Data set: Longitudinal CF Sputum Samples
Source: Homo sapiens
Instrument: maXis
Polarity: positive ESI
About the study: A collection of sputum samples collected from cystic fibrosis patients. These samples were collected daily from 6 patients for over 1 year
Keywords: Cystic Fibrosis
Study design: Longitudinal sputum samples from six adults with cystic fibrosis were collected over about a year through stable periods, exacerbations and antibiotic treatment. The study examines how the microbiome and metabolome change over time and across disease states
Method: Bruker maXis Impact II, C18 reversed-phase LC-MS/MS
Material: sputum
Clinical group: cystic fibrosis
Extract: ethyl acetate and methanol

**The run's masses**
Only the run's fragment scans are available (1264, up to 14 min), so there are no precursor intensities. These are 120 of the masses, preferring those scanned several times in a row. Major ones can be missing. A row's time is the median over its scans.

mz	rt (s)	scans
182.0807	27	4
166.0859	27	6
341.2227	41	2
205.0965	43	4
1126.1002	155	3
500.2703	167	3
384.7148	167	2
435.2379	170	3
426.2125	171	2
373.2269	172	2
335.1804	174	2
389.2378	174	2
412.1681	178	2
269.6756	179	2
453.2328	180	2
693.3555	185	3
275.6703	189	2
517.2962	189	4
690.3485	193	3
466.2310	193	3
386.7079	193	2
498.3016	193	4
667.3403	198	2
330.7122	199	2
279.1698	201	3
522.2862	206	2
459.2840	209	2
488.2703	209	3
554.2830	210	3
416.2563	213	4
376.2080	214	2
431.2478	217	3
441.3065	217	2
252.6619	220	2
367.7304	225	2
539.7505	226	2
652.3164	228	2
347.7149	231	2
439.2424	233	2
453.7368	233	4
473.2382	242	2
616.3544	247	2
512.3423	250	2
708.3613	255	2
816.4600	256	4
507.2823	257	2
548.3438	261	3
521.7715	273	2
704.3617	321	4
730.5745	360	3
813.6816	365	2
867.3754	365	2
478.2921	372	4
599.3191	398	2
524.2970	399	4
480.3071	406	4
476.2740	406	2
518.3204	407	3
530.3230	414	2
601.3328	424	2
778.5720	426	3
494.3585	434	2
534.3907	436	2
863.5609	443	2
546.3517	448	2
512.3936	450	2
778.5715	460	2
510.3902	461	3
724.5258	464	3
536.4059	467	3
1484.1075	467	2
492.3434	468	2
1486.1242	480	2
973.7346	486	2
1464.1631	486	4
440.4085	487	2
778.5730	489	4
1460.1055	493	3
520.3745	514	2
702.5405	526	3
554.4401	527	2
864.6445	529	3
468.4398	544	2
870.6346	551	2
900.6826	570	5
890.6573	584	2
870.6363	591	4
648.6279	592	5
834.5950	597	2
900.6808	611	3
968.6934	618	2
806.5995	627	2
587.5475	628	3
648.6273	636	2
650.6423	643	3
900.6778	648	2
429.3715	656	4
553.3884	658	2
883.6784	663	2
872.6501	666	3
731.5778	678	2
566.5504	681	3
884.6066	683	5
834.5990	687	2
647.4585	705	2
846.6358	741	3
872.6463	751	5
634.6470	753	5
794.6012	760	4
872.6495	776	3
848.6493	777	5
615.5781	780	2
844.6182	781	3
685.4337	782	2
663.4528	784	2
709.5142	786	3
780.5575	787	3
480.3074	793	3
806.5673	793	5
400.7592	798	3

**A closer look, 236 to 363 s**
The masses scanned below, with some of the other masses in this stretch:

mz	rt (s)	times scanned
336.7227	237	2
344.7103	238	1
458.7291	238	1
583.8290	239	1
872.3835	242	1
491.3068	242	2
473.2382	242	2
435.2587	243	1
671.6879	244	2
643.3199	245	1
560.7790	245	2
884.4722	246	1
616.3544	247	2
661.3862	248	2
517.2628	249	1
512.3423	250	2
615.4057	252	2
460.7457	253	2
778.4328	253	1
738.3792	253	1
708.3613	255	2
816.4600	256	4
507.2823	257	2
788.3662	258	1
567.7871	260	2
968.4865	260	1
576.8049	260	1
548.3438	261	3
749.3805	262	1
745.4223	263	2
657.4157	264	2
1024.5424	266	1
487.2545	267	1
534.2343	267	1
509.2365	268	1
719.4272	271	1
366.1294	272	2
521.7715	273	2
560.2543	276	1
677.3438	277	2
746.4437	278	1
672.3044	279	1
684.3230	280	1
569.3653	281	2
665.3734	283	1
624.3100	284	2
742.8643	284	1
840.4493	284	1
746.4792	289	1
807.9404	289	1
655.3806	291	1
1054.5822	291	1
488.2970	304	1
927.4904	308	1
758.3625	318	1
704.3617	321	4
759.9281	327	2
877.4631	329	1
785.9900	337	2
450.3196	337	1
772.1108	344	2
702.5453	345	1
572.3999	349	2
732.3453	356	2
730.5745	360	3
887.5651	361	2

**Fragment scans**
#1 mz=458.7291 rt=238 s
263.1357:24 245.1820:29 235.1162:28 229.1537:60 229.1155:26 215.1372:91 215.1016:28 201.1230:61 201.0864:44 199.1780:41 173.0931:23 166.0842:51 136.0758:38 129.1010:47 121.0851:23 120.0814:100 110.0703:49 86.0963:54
By mass alone: 136.0758 C8H10NO+, 110.0703 C5H8N3+, 86.0963 C5H12N+.

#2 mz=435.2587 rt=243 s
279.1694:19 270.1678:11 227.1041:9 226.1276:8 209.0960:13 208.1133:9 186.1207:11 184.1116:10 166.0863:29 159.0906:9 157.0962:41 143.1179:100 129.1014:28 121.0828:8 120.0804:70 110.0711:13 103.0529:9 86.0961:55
C22H35N4O5+; most likely C22H34N4O5 as [M+H]+. No structure assigned. (p = 0.94).
Peak assignments: 86.0961: C5H12N+; 110.0711: C5H8N3+; 120.0804: C8H10N+; 129.1014: C6H13N2O+; 143.1179: C7H15N2O+; 157.0962: C7H13N2O2+; 159.0906: C10H11N2+; 166.0863: C9H12NO2+; 184.1116: C13H14N+; 209.0960: C15H13O+; 270.1678: C12H22N4O3+•; 279.1694: C15H23N2O3+

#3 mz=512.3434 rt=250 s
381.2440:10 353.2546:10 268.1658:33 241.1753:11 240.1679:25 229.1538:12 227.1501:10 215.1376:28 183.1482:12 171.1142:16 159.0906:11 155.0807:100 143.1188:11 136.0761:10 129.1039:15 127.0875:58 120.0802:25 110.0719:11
C25H46N5O6+; most likely C25H45N5O6 as [M+H]+. No structure assigned. (p = 0.70).
Peak assignments: 120.0802: C8H10N+; 136.0761: C8H10NO+; 155.0807: C7H11N2O2+; 159.0906: C10H11N2+; 183.1482: C10H19N2O+; 215.1376: C10H19N2O3+; 227.1501: C10H19N4O2+; 229.1538: C11H21N2O3+; 353.2546: C18H33N4O3+

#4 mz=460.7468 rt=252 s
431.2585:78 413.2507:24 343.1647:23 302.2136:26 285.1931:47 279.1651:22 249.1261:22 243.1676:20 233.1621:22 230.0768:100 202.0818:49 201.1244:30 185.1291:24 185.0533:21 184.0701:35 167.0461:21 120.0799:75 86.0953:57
By mass alone: 120.0799 C8H10N+.

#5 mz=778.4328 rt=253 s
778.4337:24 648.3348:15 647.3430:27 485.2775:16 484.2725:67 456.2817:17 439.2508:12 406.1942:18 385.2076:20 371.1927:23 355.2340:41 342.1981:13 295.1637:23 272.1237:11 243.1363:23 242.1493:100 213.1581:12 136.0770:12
C37H60N7O11+; most likely C37H59N7O11 as [M+H]+. No structure assigned. (p = 0.92).
Peak assignments: 242.1493: C11H20N3O3+; 295.1637: C15H23N2O4+; 342.1981: C11H28N5O7+; 355.2340: C17H31N4O4+; 385.2076: C17H29N4O6+; 778.4337: C37H60N7O11+ precursor

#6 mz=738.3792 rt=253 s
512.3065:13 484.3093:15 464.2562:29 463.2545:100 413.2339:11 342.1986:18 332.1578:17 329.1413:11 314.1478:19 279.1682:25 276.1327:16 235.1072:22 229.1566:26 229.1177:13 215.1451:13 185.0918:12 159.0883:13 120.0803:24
By mass alone: 120.0803 C8H10N+.

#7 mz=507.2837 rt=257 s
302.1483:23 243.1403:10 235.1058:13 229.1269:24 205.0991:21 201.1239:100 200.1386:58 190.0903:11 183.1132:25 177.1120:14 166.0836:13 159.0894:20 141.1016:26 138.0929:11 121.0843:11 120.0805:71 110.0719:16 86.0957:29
By mass alone: 141.1016 C7H13N2O+, 120.0805 C8H10N+, 86.0957 C5H12N+.

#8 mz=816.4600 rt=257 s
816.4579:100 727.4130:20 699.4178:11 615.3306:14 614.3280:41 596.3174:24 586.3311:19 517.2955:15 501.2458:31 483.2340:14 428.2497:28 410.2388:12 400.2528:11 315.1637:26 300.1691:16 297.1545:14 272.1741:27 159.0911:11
Tentative composition C39H62N9O10+. (p = 0.52).
Peak assignments: 159.0911: C10H11N2+; 272.1741: C16H22N3O+; 300.1691: C17H22N3O2+; 315.1637: C12H27O9+; 614.3280: C30H44N7O7+; 699.4178: C35H55N8O7+; 727.4130: C36H55N8O8+; 816.4579: C39H62N9O10+ precursor

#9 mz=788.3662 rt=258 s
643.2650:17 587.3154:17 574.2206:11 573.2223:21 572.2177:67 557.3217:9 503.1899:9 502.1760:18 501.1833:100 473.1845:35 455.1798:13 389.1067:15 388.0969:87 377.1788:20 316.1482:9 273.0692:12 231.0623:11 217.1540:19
Unassigned.

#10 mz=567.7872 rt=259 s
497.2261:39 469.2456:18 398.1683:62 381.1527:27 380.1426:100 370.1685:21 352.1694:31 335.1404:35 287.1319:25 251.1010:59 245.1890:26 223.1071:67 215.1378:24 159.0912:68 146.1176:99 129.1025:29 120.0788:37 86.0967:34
By mass alone: 159.0912 C10H11N2+, 146.1176 C7H16NO2+, 129.1025 C6H13N2O+, 86.0967 C5H12N+.

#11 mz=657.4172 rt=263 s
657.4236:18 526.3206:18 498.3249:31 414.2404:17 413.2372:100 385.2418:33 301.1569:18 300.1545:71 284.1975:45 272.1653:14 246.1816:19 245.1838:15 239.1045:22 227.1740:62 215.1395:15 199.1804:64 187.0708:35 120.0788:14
C31H57N6O9+; most likely C31H56N6O9 as [M+H]+. No structure assigned. (p = 0.88).
Peak assignments: 187.0708: C7H11N2O4+; 199.1804: C11H23N2O+; 227.1740: C12H23N2O2+; 239.1045: C14H13N3O+•; 300.1545: C13H22N3O5+; 385.2418: C17H37O9+; 413.2372: C19H33N4O6+; 526.3206: C25H44N5O7+; 657.4236: C31H57N6O9+ precursor

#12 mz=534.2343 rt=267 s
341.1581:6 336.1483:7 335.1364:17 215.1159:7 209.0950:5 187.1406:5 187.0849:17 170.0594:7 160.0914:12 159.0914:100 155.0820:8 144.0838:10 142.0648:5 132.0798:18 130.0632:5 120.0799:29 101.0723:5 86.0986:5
C28H32N5O6+; most likely C28H31N5O6 as [M+H]+. No structure assigned. (p = 0.91).
Chance of each structure for C28H31N5O6 [M+H]+: CC(NC(=O)C1CCC(=O)N1)C(=O)NC(Cc1c[nH]c2ccccc12)C(=O)NC(Cc1ccccc1)C(=O)O (in silico) (0.17); not listed (0.83)
Peak assignments: 120.0799: C8H10N+; 132.0798: C9H10N+; 142.0648: C10H8N+; 155.0820: C7H11N2O2+; 159.0914: C10H11N2+; 170.0594: C11H8NO+; 187.0849: C9H9N5+•; 209.0950: C15H13O+; 336.1483: C23H18N3+

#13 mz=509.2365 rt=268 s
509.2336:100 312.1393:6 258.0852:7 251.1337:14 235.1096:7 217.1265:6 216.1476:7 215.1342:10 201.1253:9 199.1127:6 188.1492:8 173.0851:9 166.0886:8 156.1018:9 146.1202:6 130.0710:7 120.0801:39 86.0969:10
Tentative composition C25H34N4NaO6+. This ion alone may not settle the call. (p = 0.66).
Peak assignments: 86.0969: C5H12N+; 120.0801: C8H10N+; 156.1018: C8H14NO2+; 217.1265: C6H18N4NaO3+; 251.1337: C8H19N4O5+; 509.2336: C25H34N4NaO6+ precursor

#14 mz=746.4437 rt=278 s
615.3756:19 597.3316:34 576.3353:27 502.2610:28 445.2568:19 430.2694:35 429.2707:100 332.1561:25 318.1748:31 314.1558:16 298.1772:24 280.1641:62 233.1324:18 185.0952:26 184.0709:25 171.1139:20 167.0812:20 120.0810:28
By mass alone: 167.0812 C8H11N2O2+, 120.0810 C8H10N+.

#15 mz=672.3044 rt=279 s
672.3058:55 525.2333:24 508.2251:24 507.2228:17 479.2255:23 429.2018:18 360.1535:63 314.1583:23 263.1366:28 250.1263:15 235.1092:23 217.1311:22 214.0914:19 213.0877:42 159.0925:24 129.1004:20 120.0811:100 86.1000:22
By mass alone: 120.0811 C8H10N+.

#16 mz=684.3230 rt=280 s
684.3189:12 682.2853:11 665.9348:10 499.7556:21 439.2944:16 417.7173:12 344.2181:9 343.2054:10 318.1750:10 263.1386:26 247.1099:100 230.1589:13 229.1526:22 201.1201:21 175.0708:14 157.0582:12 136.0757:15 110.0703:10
By mass alone: 136.0757 C8H10NO+, 110.0703 C5H8N3+.

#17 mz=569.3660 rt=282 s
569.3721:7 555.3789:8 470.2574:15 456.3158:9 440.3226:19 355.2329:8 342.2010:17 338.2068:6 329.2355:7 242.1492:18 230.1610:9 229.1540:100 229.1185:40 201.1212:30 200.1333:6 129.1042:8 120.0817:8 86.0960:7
Tentative composition C27H49N6O7+. This scan alone may not settle the call. (p = 0.65).
Peak assignments: 86.0960: C5H12N+; 229.1540: C11H21N2O3+; 230.1610: C9H20N5O2+; 242.1492: C11H20N3O3+; 338.2068: C17H28N3O4+; 342.2010: C16H28N3O5+; 355.2329: C17H31N4O4+; 440.3226: C22H42N5O4+; 456.3158: C22H42N5O5+

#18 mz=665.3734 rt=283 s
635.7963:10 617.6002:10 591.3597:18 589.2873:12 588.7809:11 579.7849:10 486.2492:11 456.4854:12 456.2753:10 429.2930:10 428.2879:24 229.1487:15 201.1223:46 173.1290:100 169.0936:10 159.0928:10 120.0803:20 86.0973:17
By mass alone: 120.0803 C8H10N+.

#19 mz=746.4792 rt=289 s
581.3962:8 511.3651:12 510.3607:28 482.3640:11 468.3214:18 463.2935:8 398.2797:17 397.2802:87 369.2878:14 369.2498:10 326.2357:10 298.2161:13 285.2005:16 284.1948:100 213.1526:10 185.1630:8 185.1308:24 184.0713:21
C38H64N7O8+; most likely C38H63N7O8 as [M+H]+. No structure assigned. (p = 0.94).
Peak assignments: 284.1948: C12H24N6O2+•; 298.2161: C20H28NO+; 397.2802: C20H37N4O4+; 398.2797: C24H36N3O2+; 463.2935: C29H39N2O3+; 468.3214: C28H42N3O3+; 482.3640: C20H48N7O6+; 510.3607: C21H48N7O7+; 581.3962: C36H49N6O+

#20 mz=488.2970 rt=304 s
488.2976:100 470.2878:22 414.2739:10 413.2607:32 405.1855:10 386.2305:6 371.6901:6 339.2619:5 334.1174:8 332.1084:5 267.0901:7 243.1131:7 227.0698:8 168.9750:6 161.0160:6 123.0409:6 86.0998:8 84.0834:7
The ion is C26H43NNaO6+.

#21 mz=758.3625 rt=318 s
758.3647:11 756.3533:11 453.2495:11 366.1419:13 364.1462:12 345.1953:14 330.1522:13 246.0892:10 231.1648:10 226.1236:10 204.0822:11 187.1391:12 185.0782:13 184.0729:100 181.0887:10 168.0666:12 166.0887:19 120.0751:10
C41H50F2N7O3S+ fits the precursor's mass; [M+H]+ of C41H49F2N7O3S. Structure not assigned.
Peak assignments: 366.1419: C21H21FN3S+; 758.3647: C41H50F2N7O3S+ precursor

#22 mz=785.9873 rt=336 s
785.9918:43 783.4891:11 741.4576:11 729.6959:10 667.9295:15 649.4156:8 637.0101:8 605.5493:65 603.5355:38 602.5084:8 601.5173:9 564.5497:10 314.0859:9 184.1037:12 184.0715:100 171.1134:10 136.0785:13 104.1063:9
By mass alone: 104.1063 C5H14NO+.

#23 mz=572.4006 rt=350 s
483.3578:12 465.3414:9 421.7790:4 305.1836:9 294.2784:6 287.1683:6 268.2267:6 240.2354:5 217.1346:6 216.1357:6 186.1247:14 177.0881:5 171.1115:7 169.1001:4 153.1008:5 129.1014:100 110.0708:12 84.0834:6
Tentative composition C28H54N5O7+. This scan alone may not settle the call. (p = 0.78).
Peak assignments: 110.0708: C5H8N3+; 129.1014: C6H13N2O+; 169.1001: C13H13+; 171.1115: C8H15N2O2+; 268.2267: C16H30NO2+; 294.2784: C19H36NO+; 465.3414: C25H45N4O4+

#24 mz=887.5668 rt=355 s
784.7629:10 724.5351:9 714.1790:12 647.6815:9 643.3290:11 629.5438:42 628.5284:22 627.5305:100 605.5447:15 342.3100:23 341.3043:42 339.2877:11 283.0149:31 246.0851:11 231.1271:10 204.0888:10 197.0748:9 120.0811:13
By mass alone: 120.0811 C8H10N+.

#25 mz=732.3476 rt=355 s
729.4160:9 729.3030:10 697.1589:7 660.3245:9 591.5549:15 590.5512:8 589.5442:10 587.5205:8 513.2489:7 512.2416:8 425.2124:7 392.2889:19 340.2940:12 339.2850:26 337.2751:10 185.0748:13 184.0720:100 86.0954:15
No confident match or formula.

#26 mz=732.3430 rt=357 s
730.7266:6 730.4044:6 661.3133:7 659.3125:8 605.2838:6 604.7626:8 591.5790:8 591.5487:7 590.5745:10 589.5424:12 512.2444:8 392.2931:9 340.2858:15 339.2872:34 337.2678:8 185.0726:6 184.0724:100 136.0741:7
Formula only (level 4): C39H44F3N7O4, [M+H]+.
Peak assignments: 185.0726: C5H11F2N2O3+; 340.2858: C18H35FN5+; 659.3125: C36H41F2N6O4+

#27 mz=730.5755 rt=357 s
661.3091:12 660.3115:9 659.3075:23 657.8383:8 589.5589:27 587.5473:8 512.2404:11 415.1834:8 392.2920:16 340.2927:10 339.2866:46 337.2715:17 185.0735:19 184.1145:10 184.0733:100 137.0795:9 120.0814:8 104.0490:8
The ion is C41H81NO7P+. This scan alone may not settle the call.

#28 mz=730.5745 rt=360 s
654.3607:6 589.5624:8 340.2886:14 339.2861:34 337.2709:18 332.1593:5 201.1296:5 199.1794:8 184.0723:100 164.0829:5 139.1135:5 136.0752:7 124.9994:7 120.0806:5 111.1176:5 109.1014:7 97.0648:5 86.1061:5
The ion is C41H81NO7P+. This scan alone may not settle the call. (p = 0.94).
Peak assignments: 97.0648: C6H9O+; 109.1014: C8H13+; 120.0806: C8H10N+; 124.9994: C2H6O4P+; 136.0752: C8H10NO+

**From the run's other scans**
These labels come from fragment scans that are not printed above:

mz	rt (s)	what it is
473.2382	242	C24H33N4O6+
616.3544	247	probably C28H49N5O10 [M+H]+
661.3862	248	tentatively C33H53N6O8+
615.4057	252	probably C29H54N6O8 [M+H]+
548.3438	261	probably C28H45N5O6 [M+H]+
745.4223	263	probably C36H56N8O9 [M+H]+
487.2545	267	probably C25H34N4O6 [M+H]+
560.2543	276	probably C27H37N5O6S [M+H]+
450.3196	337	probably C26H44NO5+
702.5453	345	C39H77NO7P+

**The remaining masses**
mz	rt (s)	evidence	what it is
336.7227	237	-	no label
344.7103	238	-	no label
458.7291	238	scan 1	no label
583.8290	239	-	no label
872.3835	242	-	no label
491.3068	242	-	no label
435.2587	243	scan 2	probably C22H34N4O5 [M+H]+
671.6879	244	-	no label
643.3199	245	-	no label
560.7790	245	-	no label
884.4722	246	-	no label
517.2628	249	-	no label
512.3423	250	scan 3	probably C25H45N5O6 [M+H]+
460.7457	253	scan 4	no label
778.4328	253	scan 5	probably C37H59N7O11 [M+H]+
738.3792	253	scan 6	no label
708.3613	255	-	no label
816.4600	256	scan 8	tentatively C39H62N9O10+
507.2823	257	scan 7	no label
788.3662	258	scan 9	no label
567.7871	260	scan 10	no label
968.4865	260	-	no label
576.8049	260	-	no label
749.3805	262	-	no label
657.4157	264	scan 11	probably C31H56N6O9 [M+H]+
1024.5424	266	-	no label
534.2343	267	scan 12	probably C28H31N5O6 [M+H]+
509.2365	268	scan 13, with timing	probably [M+Na]+ of the molecule that gives 487.2545 (C25H34N4O6)
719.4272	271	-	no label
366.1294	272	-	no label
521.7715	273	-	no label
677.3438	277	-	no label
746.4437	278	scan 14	no label
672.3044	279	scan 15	no label
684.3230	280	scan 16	no label
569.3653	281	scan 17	tentatively C27H49N6O7+
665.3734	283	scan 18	no label
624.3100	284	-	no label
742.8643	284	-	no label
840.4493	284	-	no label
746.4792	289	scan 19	probably C38H63N7O8 [M+H]+
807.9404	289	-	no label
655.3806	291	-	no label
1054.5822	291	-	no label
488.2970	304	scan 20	probably C26H43NNaO6+
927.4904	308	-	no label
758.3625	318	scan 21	probably C41H49F2N7O3S [M+H]+
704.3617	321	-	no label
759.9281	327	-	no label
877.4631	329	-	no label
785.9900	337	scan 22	no label
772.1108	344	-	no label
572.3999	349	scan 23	tentatively C28H54N5O7+
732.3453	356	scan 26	probably C39H44F3N7O4 [M+H]+
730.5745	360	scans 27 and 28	probably C41H81NO7P+
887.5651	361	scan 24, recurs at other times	no label (perhaps background, or a peak's tail)

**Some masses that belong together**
- At 267 s, 2 masses probably come from one molecule, C25H34N4O6: 487.2545 [M+H]+ and 509.2365 [M+Na]+.